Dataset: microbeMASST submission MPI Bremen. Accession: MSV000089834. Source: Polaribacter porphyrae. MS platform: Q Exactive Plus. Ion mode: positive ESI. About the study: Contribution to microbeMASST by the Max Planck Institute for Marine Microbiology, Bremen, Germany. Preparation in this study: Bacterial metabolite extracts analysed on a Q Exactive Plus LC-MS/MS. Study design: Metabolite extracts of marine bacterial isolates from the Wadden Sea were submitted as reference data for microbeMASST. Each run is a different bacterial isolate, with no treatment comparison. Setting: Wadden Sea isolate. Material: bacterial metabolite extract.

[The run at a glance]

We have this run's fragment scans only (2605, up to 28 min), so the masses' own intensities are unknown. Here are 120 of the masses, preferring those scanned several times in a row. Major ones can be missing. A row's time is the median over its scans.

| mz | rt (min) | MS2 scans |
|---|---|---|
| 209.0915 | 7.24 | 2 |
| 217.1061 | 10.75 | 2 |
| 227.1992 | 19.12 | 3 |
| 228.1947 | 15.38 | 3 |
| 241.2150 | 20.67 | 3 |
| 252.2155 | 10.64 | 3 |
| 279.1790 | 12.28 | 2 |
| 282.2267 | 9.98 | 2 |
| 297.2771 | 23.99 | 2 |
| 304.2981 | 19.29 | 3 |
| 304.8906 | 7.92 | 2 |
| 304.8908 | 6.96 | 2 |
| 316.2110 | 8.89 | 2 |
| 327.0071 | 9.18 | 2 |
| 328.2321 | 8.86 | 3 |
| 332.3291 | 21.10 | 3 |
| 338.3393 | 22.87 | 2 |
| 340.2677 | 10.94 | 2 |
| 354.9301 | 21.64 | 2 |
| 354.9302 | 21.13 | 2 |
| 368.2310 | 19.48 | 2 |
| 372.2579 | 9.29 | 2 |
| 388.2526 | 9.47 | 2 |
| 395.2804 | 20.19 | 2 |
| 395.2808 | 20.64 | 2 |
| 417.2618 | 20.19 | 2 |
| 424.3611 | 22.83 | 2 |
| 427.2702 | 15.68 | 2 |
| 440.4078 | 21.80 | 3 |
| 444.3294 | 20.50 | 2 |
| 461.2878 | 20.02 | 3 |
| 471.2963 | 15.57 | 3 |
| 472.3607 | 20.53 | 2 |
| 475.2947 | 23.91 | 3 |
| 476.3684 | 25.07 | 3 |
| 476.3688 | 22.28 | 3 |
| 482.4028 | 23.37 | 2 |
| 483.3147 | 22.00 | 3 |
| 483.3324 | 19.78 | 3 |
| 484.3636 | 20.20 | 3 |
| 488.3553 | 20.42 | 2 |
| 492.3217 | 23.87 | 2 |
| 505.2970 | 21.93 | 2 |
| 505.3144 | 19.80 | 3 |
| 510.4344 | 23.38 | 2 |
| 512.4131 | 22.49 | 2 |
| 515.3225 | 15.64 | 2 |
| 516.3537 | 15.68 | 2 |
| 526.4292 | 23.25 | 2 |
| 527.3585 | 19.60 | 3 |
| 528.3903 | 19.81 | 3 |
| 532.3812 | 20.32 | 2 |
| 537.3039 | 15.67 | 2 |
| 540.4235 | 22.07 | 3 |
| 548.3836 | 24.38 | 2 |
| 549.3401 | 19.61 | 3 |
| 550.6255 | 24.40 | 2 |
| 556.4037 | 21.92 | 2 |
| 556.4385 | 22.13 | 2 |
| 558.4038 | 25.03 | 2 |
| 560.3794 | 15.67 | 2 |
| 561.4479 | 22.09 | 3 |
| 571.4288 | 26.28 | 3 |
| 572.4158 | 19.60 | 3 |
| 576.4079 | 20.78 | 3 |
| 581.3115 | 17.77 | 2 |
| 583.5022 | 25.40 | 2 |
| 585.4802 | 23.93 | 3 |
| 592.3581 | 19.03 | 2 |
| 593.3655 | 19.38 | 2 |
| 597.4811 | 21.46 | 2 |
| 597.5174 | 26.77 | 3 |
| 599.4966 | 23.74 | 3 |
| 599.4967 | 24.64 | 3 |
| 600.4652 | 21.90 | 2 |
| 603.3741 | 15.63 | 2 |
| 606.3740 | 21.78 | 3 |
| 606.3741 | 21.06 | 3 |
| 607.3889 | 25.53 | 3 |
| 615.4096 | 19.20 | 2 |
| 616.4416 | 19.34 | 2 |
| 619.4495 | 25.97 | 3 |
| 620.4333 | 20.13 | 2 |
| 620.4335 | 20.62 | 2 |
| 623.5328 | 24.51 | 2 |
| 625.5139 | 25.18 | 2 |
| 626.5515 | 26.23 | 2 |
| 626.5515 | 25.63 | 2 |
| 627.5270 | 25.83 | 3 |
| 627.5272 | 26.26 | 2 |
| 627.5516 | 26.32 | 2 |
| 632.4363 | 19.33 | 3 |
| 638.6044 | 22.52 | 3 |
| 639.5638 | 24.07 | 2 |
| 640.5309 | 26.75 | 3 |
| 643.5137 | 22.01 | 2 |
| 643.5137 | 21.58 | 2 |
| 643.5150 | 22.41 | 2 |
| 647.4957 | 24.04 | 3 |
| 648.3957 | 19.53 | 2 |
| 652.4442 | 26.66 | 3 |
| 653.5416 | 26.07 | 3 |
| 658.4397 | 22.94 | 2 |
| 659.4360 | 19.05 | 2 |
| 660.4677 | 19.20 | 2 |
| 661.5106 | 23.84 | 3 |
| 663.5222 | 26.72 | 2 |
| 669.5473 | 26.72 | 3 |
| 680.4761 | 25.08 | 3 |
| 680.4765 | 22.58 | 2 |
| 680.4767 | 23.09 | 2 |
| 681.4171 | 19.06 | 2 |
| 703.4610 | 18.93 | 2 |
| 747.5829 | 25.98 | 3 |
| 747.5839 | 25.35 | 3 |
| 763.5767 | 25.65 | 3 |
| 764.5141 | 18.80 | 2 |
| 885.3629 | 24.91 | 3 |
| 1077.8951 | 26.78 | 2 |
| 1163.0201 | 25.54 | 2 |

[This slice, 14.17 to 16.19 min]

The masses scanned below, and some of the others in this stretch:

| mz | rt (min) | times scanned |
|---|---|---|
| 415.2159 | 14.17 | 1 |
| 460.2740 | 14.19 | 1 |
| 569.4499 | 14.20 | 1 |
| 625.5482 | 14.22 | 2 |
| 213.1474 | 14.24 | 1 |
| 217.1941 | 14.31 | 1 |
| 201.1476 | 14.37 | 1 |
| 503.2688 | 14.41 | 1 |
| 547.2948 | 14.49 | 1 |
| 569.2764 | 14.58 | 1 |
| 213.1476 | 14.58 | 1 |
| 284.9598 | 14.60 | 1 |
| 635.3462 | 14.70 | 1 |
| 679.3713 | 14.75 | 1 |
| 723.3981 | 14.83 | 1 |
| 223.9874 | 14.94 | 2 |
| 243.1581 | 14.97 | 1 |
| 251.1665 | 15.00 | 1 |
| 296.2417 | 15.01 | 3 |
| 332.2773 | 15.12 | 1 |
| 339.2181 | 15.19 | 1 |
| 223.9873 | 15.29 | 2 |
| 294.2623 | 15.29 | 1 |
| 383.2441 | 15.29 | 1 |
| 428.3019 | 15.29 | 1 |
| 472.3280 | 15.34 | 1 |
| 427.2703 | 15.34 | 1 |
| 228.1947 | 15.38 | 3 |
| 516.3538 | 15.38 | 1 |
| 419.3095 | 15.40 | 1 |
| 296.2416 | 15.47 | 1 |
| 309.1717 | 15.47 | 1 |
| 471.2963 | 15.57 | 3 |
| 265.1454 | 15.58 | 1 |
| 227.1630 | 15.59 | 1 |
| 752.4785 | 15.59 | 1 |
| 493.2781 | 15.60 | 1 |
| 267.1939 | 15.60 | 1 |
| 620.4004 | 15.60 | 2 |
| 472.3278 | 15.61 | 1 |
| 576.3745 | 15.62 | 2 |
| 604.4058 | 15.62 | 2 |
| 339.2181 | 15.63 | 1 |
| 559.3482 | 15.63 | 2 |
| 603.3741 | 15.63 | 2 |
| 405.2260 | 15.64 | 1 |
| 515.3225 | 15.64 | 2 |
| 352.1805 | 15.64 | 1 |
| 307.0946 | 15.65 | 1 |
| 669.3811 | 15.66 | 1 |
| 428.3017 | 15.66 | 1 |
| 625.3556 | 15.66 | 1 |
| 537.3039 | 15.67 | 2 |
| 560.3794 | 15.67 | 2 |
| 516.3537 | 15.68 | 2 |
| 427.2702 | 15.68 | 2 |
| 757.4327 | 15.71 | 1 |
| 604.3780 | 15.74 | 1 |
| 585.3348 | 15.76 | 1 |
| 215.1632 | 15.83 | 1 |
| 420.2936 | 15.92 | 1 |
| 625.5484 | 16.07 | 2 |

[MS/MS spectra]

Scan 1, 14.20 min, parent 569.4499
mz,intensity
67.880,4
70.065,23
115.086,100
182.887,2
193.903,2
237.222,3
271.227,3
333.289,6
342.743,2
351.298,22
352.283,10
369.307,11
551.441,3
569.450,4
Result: Likely formula C32H60N2O6 ([M+H]+, ion C32H61N2O6+).
Assigned peaks:
- m/z 569.450 precursor
- m/z 352.283 C21H38NO3+
- m/z 333.289 C21H37N2O+
- m/z 115.086 C5H11N2O+
- m/z 70.065 C4H8N+

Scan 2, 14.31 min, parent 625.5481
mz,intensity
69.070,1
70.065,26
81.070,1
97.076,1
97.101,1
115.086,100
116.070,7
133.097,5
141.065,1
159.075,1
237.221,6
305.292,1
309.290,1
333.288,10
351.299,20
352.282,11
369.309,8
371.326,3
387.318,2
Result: Tentatively CCCCCCCCCCCCCCCC(=O)OC(CCCCCCCCCCCCC)CC(=O)NC(CCCN)C(=O)O or a related isomer (C37H72N2O5, [M+H]+).
Assigned peaks:
- m/z 351.299 C21H39N2O2+
- m/z 237.221 C16H29O+
- m/z 133.097 C5H13N2O2+
- m/z 116.070 C5H10NO2+
- m/z 115.086 C5H11N2O+
- m/z 70.065 C4H8N+
Chance of each structure for C37H72N2O5 [M+H]+:
- CCCCCCCCCCCCCCCC(=O)OC(CCCCCCCCCCCCC)CC(=O)NC(CCCN)C(=O)O: 0.42
- CCCCCCCCCCCCCCCC(=O)OC(CCCCCCCC)CCCCCCC(=O)NC(CCCN)C(=O)O: 0.04
- none of these: 0.54

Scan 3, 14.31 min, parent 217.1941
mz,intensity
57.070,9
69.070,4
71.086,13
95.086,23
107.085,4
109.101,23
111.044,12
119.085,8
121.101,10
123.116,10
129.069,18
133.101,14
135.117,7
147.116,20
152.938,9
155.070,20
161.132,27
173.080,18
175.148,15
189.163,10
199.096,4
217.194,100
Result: Composition C16H25+; not identified further.
Assigned peaks:
- m/z 217.194 precursor
- m/z 189.163 C14H21+
- m/z 175.148 C13H19+
- m/z 161.132 C12H17+
- m/z 147.116 C11H15+
- m/z 135.117 C10H15+
- m/z 133.101 C10H13+
- m/z 123.116 C9H15+
- m/z 121.101 C9H13+
- m/z 119.085 C9H11+
- m/z 109.101 C8H13+
- m/z 107.085 C8H11+
- m/z 95.086 C7H11+
- m/z 71.086 C5H11+
- m/z 69.070 C5H9+
- m/z 57.070 C4H9+

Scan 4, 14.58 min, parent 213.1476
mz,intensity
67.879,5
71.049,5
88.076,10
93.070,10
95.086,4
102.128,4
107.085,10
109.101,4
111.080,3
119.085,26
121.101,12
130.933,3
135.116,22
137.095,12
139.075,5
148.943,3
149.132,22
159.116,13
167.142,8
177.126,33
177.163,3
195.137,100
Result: Likely formula C12H20O3 ([M+H]+, ion C12H21O3+).
Assigned peaks:
- m/z 195.137 C12H19O2+
- m/z 177.126 C12H17O+
- m/z 167.142 C11H19O+
- m/z 159.116 C12H15+
- m/z 149.132 C11H17+
- m/z 139.075 C8H11O2+
- m/z 137.095 C9H13O+
- m/z 135.116 C10H15+
- m/z 121.101 C9H13+
- m/z 119.085 C9H11+
- m/z 109.101 C8H13+
- m/z 107.085 C8H11+
- m/z 93.070 C7H9+
- m/z 71.049 C4H7O+

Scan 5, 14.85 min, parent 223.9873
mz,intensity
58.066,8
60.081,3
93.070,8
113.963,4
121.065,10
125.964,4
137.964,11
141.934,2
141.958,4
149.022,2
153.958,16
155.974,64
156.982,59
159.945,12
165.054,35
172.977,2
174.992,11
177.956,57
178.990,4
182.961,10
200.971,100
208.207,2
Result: Reads as inorganic or metal-containing ion.

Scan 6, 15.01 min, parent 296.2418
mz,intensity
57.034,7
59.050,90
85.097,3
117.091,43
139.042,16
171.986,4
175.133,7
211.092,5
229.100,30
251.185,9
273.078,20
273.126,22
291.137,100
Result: Tentative composition C14H34NO5+. This scan alone may not settle the call.

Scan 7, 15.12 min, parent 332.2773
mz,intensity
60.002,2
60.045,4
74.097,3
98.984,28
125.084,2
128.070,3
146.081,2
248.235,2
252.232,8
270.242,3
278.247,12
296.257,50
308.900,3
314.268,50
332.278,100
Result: Likely formula C18H37NO4 ([M+H]+, ion C18H38NO4+).
Assigned peaks:
- m/z 332.278 precursor
- m/z 314.268 C18H36NO3+
- m/z 296.257 C18H34NO2+
- m/z 278.247 C18H32NO+
- m/z 270.242 C16H32NO2+
- m/z 252.232 C16H30NO+
- m/z 146.081 C6H12NO3+
- m/z 128.070 C6H10NO2+
- m/z 74.097 C4H12N+
- m/z 60.045 C2H6NO+
Chance of each structure for C18H37NO4 [M+H]+:
- CCCCCCCCCCCCC(O)C1NC(CO)C(O)C1O: 0.21
- batzellaside A, CCCCCCCCCCC(O)CC1CC(O)C(O)C(CO)N1: 0.18
- 1-dodecyl-2-(hydroxymethyl)piperidine-3,4,5-triol, CCCCCCCCCCCCN1CC(O)C(O)C(O)C1CO: 0.07
- CCCCCCCCCCC(O)CC1NC(CO)C(O)CC1O (in silico): 0.03
- none of these: 0.51

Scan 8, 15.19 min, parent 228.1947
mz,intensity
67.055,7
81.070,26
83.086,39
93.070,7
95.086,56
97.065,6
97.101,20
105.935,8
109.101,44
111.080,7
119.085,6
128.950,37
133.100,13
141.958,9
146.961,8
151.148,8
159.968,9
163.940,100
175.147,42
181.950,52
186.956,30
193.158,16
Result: Composition C13H26NO2+; not identified further.
Assigned peaks:
- m/z 193.158 C13H21O+
- m/z 175.147 C13H19+
- m/z 151.148 C11H19+
- m/z 133.100 C10H13+
- m/z 119.085 C9H11+
- m/z 111.080 C7H11O+
- m/z 109.101 C8H13+
- m/z 97.101 C7H13+
- m/z 97.065 C6H9O+
- m/z 95.086 C7H11+
- m/z 93.070 C7H9+
- m/z 83.086 C6H11+
- m/z 81.070 C6H9+
- m/z 67.055 C5H7+

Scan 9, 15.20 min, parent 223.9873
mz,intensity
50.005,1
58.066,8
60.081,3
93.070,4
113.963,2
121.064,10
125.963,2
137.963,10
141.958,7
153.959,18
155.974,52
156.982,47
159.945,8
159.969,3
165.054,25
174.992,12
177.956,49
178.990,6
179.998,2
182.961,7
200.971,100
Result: Reads as inorganic or metal-containing ion.

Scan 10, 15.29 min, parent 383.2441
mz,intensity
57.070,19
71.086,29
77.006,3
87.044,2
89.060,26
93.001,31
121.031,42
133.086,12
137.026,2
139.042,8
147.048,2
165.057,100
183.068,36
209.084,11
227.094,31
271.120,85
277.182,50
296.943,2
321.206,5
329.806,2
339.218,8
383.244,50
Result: Tentative composition C18H39O6S+. Possibly formed in the source.
Assigned peaks:
- m/z 383.244 precursor
- m/z 277.182 C14H29O3S+
- m/z 271.120 C10H23O6S+
- m/z 227.094 C8H19O5S+
- m/z 209.084 C8H17O4S+
- m/z 183.068 C6H15O4S+
- m/z 165.057 C6H13O3S+
- m/z 139.042 C4H11O3S+
- m/z 133.086 C6H13O3+
- m/z 121.031 C4H9O2S+
- m/z 93.001 C2H5O2S+
- m/z 89.060 C4H9O2+
- m/z 71.086 C5H11+
- m/z 57.070 C4H9+

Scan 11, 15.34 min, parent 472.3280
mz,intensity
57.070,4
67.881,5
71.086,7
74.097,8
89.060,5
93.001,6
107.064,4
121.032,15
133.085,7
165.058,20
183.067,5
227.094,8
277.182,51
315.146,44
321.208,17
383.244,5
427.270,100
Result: Likely formula C22H46O7S ([M+NH4]+, ion C22H50NO7S+).
Assigned peaks:
- m/z 427.270 C20H43O7S+
- m/z 315.146 C12H27O7S+
- m/z 165.058 C6H13O3S+
- m/z 133.085 C6H13O3+
- m/z 121.032 C4H9O2S+
- m/z 93.001 C2H5O2S+
- m/z 89.060 C4H9O2+
- m/z 71.086 C5H11+
- m/z 57.070 C4H9+
Chance of each structure for C22H46O7S [M+NH4]+:
- CCCCCCCCCCS(=O)(=O)CCOCCOCCOCCOCCOCC (in silico): 0.16
- none of these: 0.84

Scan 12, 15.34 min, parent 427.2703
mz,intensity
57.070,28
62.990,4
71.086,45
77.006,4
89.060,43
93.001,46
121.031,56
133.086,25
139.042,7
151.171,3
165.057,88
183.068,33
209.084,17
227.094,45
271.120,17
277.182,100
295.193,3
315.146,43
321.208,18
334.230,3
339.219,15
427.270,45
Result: Likely formula C20H42O7S ([M+H]+, ion C20H43O7S+).
Assigned peaks:
- m/z 427.270 precursor
- m/z 339.219 C16H35O5S+
- m/z 321.208 C16H33O4S+
- m/z 315.146 C12H27O7S+
- m/z 277.182 C14H29O3S+
- m/z 271.120 C10H23O6S+
- m/z 227.094 C8H19O5S+
- m/z 209.084 C8H17O4S+
- m/z 183.068 C6H15O4S+
- m/z 165.057 C6H13O3S+
- m/z 139.042 C4H11O3S+
- m/z 133.086 C6H13O3+
- m/z 121.031 C4H9O2S+
- m/z 93.001 C2H5O2S+
- m/z 89.060 C4H9O2+
- m/z 77.006 C2H5OS+
- m/z 71.086 C5H11+
- m/z 57.070 C4H9+

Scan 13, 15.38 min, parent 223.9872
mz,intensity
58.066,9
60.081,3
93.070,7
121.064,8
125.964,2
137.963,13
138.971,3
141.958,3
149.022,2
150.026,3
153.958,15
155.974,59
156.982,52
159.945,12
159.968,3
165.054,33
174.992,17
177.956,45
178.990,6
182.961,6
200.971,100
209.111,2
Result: Reads as inorganic or metal-containing ion.

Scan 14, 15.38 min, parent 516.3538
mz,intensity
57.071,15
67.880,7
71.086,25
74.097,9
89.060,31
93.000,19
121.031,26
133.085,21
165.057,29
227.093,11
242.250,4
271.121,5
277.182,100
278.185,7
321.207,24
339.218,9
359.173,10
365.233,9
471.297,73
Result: Likely formula C24H50O8S ([M+NH4]+, ion C24H54NO8S+).
Assigned peaks:
- m/z 471.297 C22H47O8S+
- m/z 359.173 C14H31O8S+
- m/z 339.218 C16H35O5S+
- m/z 271.121 C10H23O6S+
- m/z 165.057 C6H13O3S+
- m/z 133.085 C6H13O3+
- m/z 121.031 C4H9O2S+
- m/z 93.000 C2H5O2S+
- m/z 89.060 C4H9O2+
- m/z 71.086 C5H11+
- m/z 57.071 C4H9+
Chance of each structure for C24H50O8S [M+NH4]+:
- CCCCCCCCCCS(=O)(=O)CCOCCOCCOCCOCCOCCOCC (in silico): 0.16
- none of these: 0.84

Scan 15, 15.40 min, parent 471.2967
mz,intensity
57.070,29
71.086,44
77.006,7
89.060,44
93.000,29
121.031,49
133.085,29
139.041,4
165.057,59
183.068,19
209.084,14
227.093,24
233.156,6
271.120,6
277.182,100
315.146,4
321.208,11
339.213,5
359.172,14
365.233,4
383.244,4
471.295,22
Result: Tentative composition C22H47O8S+. This ion alone may not settle the call.
Assigned peaks:
- m/z 471.295 precursor
- m/z 359.172 C14H31O8S+
- m/z 321.208 C16H33O4S+
- m/z 315.146 C12H27O7S+
- m/z 277.182 C14H29O3S+
- m/z 271.120 C10H23O6S+
- m/z 233.156 C12H25O2S+
- m/z 209.084 C8H17O4S+
- m/z 183.068 C6H15O4S+
- m/z 165.057 C6H13O3S+
- m/z 133.085 C6H13O3+
- m/z 121.031 C4H9O2S+
- m/z 93.000 C2H5O2S+
- m/z 89.060 C4H9O2+
- m/z 77.006 C2H5OS+
- m/z 71.086 C5H11+
- m/z 57.070 C4H9+

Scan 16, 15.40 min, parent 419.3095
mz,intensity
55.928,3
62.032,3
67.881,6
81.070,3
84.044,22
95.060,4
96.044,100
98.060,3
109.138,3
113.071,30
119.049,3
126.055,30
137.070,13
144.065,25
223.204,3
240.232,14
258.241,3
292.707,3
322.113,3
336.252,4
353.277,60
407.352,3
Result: Tentative composition C21H43N2O6+.
Assigned peaks:
- m/z 240.232 C15H30NO+
- m/z 144.065 C6H10NO3+
- m/z 137.070 C7H9N2O+
- m/z 126.055 C6H8NO2+
- m/z 113.071 C5H9N2O+
- m/z 96.044 C5H6NO+
- m/z 84.044 C4H6NO+

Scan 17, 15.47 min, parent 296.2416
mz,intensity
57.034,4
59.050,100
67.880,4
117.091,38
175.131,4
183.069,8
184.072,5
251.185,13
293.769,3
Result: Likely formula C14H30O5 ([M+NH4]+, ion C14H34NO5+).
Assigned peaks:
- m/z 251.185 C12H27O5+
- m/z 117.091 C6H13O2+
- m/z 59.050 C3H7O+
Chance of each structure for C14H30O5 [M+NH4]+:
- CCOCC(C)OCC(C)OCC(C)OCC(C)O: 0.27
- 2-[2-[2-(2-ethoxypropoxy)propoxy]propoxy]propan-1-ol, CCOC(C)COC(C)COC(C)COC(C)CO: 0.08
- CCOCCCOCCCOCCCOCCCO (in silico): 0.03
- none of these: 0.62

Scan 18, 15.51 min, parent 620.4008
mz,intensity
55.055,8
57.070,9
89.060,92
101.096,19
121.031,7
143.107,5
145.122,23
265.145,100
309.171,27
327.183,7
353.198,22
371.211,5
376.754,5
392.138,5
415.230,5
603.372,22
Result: Tentative composition C28H62NO11S+.
Assigned peaks:
- m/z 327.183 C14H31O6S+
- m/z 145.122 C8H17O2+
- m/z 143.107 C8H15O2+
- m/z 121.031 C4H9O2S+
- m/z 101.096 C6H13O+
- m/z 89.060 C4H9O2+
- m/z 57.070 C4H9+
- m/z 55.055 C4H7+

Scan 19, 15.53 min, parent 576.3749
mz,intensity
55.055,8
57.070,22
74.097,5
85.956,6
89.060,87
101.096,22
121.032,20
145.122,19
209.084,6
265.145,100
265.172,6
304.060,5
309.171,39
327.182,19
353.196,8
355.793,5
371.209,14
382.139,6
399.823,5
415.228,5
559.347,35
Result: Likely formula C26H54O10S ([M+NH4]+, ion C26H58NO10S+).

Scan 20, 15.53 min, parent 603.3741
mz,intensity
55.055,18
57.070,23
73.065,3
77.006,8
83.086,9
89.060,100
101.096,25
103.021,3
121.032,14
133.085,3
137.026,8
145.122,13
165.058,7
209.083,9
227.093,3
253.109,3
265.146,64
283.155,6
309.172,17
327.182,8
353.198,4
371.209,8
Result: Tentative composition C28H59O11S+. This ion alone may not settle the call.
Assigned peaks:
- m/z 371.209 C16H35O7S+
- m/z 327.182 C14H31O6S+
- m/z 309.172 C14H29O5S+
- m/z 265.146 C12H25O4S+
- m/z 209.083 C8H17O4S+
- m/z 165.058 C6H13O3S+
- m/z 145.122 C8H17O2+
- m/z 137.026 C4H9O3S+
- m/z 121.032 C4H9O2S+
- m/z 101.096 C6H13O+
- m/z 89.060 C4H9O2+
- m/z 83.086 C6H11+
- m/z 77.006 C2H5OS+
- m/z 57.070 C4H9+
- m/z 55.055 C4H7+

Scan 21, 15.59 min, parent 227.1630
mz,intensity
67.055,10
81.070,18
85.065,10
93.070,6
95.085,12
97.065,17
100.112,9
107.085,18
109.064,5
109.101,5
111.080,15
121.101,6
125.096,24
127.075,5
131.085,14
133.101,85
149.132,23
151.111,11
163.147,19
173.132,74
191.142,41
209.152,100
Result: Likely formula C13H22O3 ([M+H]+, ion C13H23O3+).
Assigned peaks:
- m/z 209.152 C13H21O2+
- m/z 191.142 C13H19O+
- m/z 173.132 C13H17+
- m/z 163.147 C12H19+
- m/z 151.111 C10H15O+
- m/z 149.132 C11H17+
- m/z 133.101 C10H13+
- m/z 131.085 C10H11+
- m/z 127.075 C7H11O2+
- m/z 125.096 C8H13O+
- m/z 121.101 C9H13+
- m/z 111.080 C7H11O+
- m/z 109.101 C8H13+
- m/z 109.064 C7H9O+
- m/z 107.085 C8H11+
- m/z 97.065 C6H9O+
- m/z 95.085 C7H11+
- m/z 93.070 C7H9+
- m/z 85.065 C5H9O+
- m/z 81.070 C6H9+
- m/z 67.055 C5H7+
Chance of each structure for C13H22O3 [M+H]+:
- tridecane-2,7,12-trione, CC(=O)CCCCC(=O)CCCCC(C)=O: 0.21
- none of these: 0.79

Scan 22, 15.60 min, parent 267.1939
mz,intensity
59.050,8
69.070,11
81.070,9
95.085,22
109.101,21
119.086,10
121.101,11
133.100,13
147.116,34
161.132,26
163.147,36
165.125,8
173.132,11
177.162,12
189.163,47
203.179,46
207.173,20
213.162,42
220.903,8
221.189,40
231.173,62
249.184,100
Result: Likely formula C16H26O3 ([M+H]+, ion C16H27O3+).
Assigned peaks:
- m/z 249.184 C16H25O2+
- m/z 231.173 C16H23O+
- m/z 221.189 C15H25O+
- m/z 203.179 C15H23+
- m/z 189.163 C14H21+
- m/z 177.162 C13H21+
- m/z 173.132 C13H17+
- m/z 163.147 C12H19+
- m/z 161.132 C12H17+
- m/z 147.116 C11H15+
- m/z 133.100 C10H13+
- m/z 121.101 C9H13+
- m/z 119.086 C9H11+
- m/z 109.101 C8H13+
- m/z 95.085 C7H11+
- m/z 81.070 C6H9+
- m/z 69.070 C5H9+
- m/z 59.050 C3H7O+

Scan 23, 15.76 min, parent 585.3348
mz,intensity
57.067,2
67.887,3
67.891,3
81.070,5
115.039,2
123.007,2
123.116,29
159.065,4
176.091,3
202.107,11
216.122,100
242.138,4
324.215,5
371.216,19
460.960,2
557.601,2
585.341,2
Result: Tentative composition C29H49N2O10+.
Assigned peaks:
- m/z 585.341 precursor
- m/z 371.216 C18H31N2O6+
- m/z 242.138 C12H20NO4+
- m/z 216.122 C10H18NO4+
- m/z 202.107 C9H16NO4+
- m/z 123.116 C9H15+
- m/z 81.070 C6H9+

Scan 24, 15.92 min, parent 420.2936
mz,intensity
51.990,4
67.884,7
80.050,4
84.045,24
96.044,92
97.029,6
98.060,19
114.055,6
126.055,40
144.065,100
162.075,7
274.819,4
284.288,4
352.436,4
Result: Likely formula C21H41NO7 ([M+H]+, ion C21H42NO7+).
Assigned peaks:
- m/z 162.075 C6H12NO4+
- m/z 144.065 C6H10NO3+
- m/z 126.055 C6H8NO2+
- m/z 114.055 C5H8NO2+
- m/z 98.060 C5H8NO+
- m/z 97.029 C5H5O2+
- m/z 96.044 C5H6NO+
- m/z 84.045 C4H6NO+
- m/z 80.050 C5H6N+
Chance of each structure for C21H41NO7 [M+H]+:
- CCCCCCCCCCCCCCOC(=O)NC1C(O)OC(CO)C(O)C1O: 0.24
- CCCCCCCCCCCCCCOC(=O)NC(C=O)C(O)C(O)C(O)CO: 0.11
- CCCCCCCCCCCCC(O)CC(=O)NC1C(O)OC(CO)C(O)C1O (in silico): 0.05
- none of these: 0.60

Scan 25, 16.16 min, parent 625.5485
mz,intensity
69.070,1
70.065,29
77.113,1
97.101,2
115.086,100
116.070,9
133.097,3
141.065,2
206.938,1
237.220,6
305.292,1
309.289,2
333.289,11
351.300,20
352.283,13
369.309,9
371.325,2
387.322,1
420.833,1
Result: Tentatively CCCCCCCCCCCCCCCC(=O)OC(CCCCCCCCCCCCC)CC(=O)NC(CCCN)C(=O)O or a related isomer (C37H72N2O5, [M+H]+).
Assigned peaks:
- m/z 369.309 C21H41N2O3+
- m/z 351.300 C21H39N2O2+
- m/z 333.289 C21H37N2O+
- m/z 237.220 C16H29O+
- m/z 116.070 C5H10NO2+
- m/z 115.086 C5H11N2O+
- m/z 70.065 C4H8N+
Chance of each structure for C37H72N2O5 [M+H]+:
- CCCCCCCCCCCCCCCC(=O)OC(CCCCCCCCCCCCC)CC(=O)NC(CCCN)C(=O)O: 0.42
- CCCCCCCCCCCCCCCC(=O)OC(CCCCCCCC)CCCCCCC(=O)NC(CCCN)C(=O)O: 0.04
- none of these: 0.54

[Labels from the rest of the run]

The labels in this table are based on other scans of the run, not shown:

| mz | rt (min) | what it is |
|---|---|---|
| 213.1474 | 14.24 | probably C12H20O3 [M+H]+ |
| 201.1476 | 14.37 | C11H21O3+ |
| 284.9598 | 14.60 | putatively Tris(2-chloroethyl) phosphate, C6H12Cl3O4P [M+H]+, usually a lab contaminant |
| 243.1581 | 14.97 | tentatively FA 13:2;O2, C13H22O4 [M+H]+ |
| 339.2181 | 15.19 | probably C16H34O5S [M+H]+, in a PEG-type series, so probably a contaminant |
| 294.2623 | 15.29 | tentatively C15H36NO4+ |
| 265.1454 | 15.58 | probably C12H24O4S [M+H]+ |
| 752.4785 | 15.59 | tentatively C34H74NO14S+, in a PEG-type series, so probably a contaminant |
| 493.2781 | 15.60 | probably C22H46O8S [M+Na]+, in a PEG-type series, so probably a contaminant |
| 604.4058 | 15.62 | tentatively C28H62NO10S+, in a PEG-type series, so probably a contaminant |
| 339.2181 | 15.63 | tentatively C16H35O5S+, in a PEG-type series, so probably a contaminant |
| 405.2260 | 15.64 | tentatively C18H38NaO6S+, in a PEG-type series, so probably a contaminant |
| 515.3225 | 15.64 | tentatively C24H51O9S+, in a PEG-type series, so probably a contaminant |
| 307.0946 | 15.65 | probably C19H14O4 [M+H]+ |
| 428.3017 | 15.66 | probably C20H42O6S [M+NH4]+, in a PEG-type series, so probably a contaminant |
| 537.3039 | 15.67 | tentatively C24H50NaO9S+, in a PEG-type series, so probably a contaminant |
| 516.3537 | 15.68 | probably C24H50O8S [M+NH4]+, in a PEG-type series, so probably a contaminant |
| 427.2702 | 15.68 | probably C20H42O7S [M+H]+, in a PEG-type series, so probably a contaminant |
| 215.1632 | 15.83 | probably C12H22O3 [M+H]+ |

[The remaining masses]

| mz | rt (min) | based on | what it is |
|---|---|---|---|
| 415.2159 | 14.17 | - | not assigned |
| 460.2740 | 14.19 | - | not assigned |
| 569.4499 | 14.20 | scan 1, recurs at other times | probably C32H60N2O6 [M+H]+ (perhaps background, or a peak's tail) |
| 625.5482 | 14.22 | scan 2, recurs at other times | tentatively CCCCCCCCCCCCCCCC(=O)OC(CCCCCCCCCCCCC)CC(=O)NC(CCCN)C(=O)O or an isomer, C37H72N2O5 [M+H]+ (perhaps background, or a peak's tail) |
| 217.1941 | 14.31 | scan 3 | C16H25+ |
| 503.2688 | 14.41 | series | probably a PEG-type polymer or detergent, one of a series with steps of C2H4O |
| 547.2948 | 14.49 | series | probably a PEG-type polymer or detergent, one of a series with steps of C2H4O |
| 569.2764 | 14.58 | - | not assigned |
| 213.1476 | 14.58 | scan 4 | probably C12H20O3 [M+H]+ |
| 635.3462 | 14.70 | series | probably a PEG-type polymer or detergent, one of a series with steps of C2H4O |
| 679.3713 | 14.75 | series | probably a PEG-type polymer or detergent, one of a series with steps of C2H4O |
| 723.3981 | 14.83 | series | probably a PEG-type polymer or detergent, one of a series with steps of C2H4O |
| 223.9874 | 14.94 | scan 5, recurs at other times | probably an inorganic or metal-containing ion (perhaps background, or a peak's tail) |
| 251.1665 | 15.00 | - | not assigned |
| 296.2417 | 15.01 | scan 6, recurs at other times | tentatively C14H34NO5+ (perhaps background, or a peak's tail) |
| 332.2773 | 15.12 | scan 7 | probably C18H37NO4 [M+H]+ |
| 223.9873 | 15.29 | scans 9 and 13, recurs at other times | probably an inorganic or metal-containing ion (perhaps background, or a peak's tail) |
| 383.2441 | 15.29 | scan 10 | tentatively C18H39O6S+, in a PEG-type series, so probably a contaminant |
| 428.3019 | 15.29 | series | probably a PEG-type polymer or detergent, one of a series with steps of C2H4O |
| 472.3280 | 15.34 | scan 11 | probably C22H46O7S [M+NH4]+, in a PEG-type series, so probably a contaminant |
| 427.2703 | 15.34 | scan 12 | probably C20H42O7S [M+H]+, in a PEG-type series, so probably a contaminant |
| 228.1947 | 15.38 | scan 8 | C13H26NO2+ |
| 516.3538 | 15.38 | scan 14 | probably C24H50O8S [M+NH4]+, in a PEG-type series, so probably a contaminant |
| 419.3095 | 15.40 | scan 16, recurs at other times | tentatively C21H43N2O6+ (perhaps background, or a peak's tail) |
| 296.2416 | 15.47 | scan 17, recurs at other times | probably C14H30O5 [M+NH4]+ (perhaps background, or a peak's tail) |
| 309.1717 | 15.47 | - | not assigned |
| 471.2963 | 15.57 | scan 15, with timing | probably [M+H]+ of the molecule that gives 493.2781 (C22H46O8S), in a PEG-type series, so probably a contaminant |
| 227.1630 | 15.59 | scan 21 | probably C13H22O3 [M+H]+ |
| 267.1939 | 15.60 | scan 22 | probably C16H26O3 [M+H]+ |
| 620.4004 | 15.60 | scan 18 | tentatively C28H62NO11S+, in a PEG-type series, so probably a contaminant |
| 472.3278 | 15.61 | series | probably a PEG-type polymer or detergent, one of a series with steps of C2H4O |
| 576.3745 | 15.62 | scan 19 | probably C26H54O10S [M+NH4]+, in a PEG-type series, so probably a contaminant |
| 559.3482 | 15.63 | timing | probably [M+H]+ of the molecule that gives 576.3745 (C26H54O10S), in a PEG-type series, so probably a contaminant |
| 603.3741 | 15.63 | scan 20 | tentatively C28H59O11S+, in a PEG-type series, so probably a contaminant |
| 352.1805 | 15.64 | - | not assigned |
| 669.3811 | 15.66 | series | probably a PEG-type polymer or detergent, one of a series with steps of C2H4O |
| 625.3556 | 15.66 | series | probably a PEG-type polymer or detergent, one of a series with steps of C2H4O |
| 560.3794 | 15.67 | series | probably a PEG-type polymer or detergent, one of a series with steps of C2H4O |
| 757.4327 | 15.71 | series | probably a PEG-type polymer or detergent, one of a series with steps of C2H4O |
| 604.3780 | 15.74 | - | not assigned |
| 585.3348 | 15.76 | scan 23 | tentatively C29H49N2O10+ |
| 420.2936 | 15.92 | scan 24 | probably C21H41NO7 [M+H]+ |
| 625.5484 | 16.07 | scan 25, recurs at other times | tentatively CCCCCCCCCCCCCCCC(=O)OC(CCCCCCCCCCCCC)CC(=O)NC(CCCN)C(=O)O or an isomer, C37H72N2O5 [M+H]+ (perhaps background, or a peak's tail) |

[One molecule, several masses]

- At 15.60 min, 2 masses probably come from one molecule, C22H46O8S, in a PEG-type series, so probably a contaminant: 493.2781 [M+Na]+ and 471.2963 [M+H]+.
- At 15.62 min, 2 masses probably come from one molecule, C26H54O10S, in a PEG-type series, so probably a contaminant: 576.3745 [M+NH4]+ and 559.3482 [M+H]+.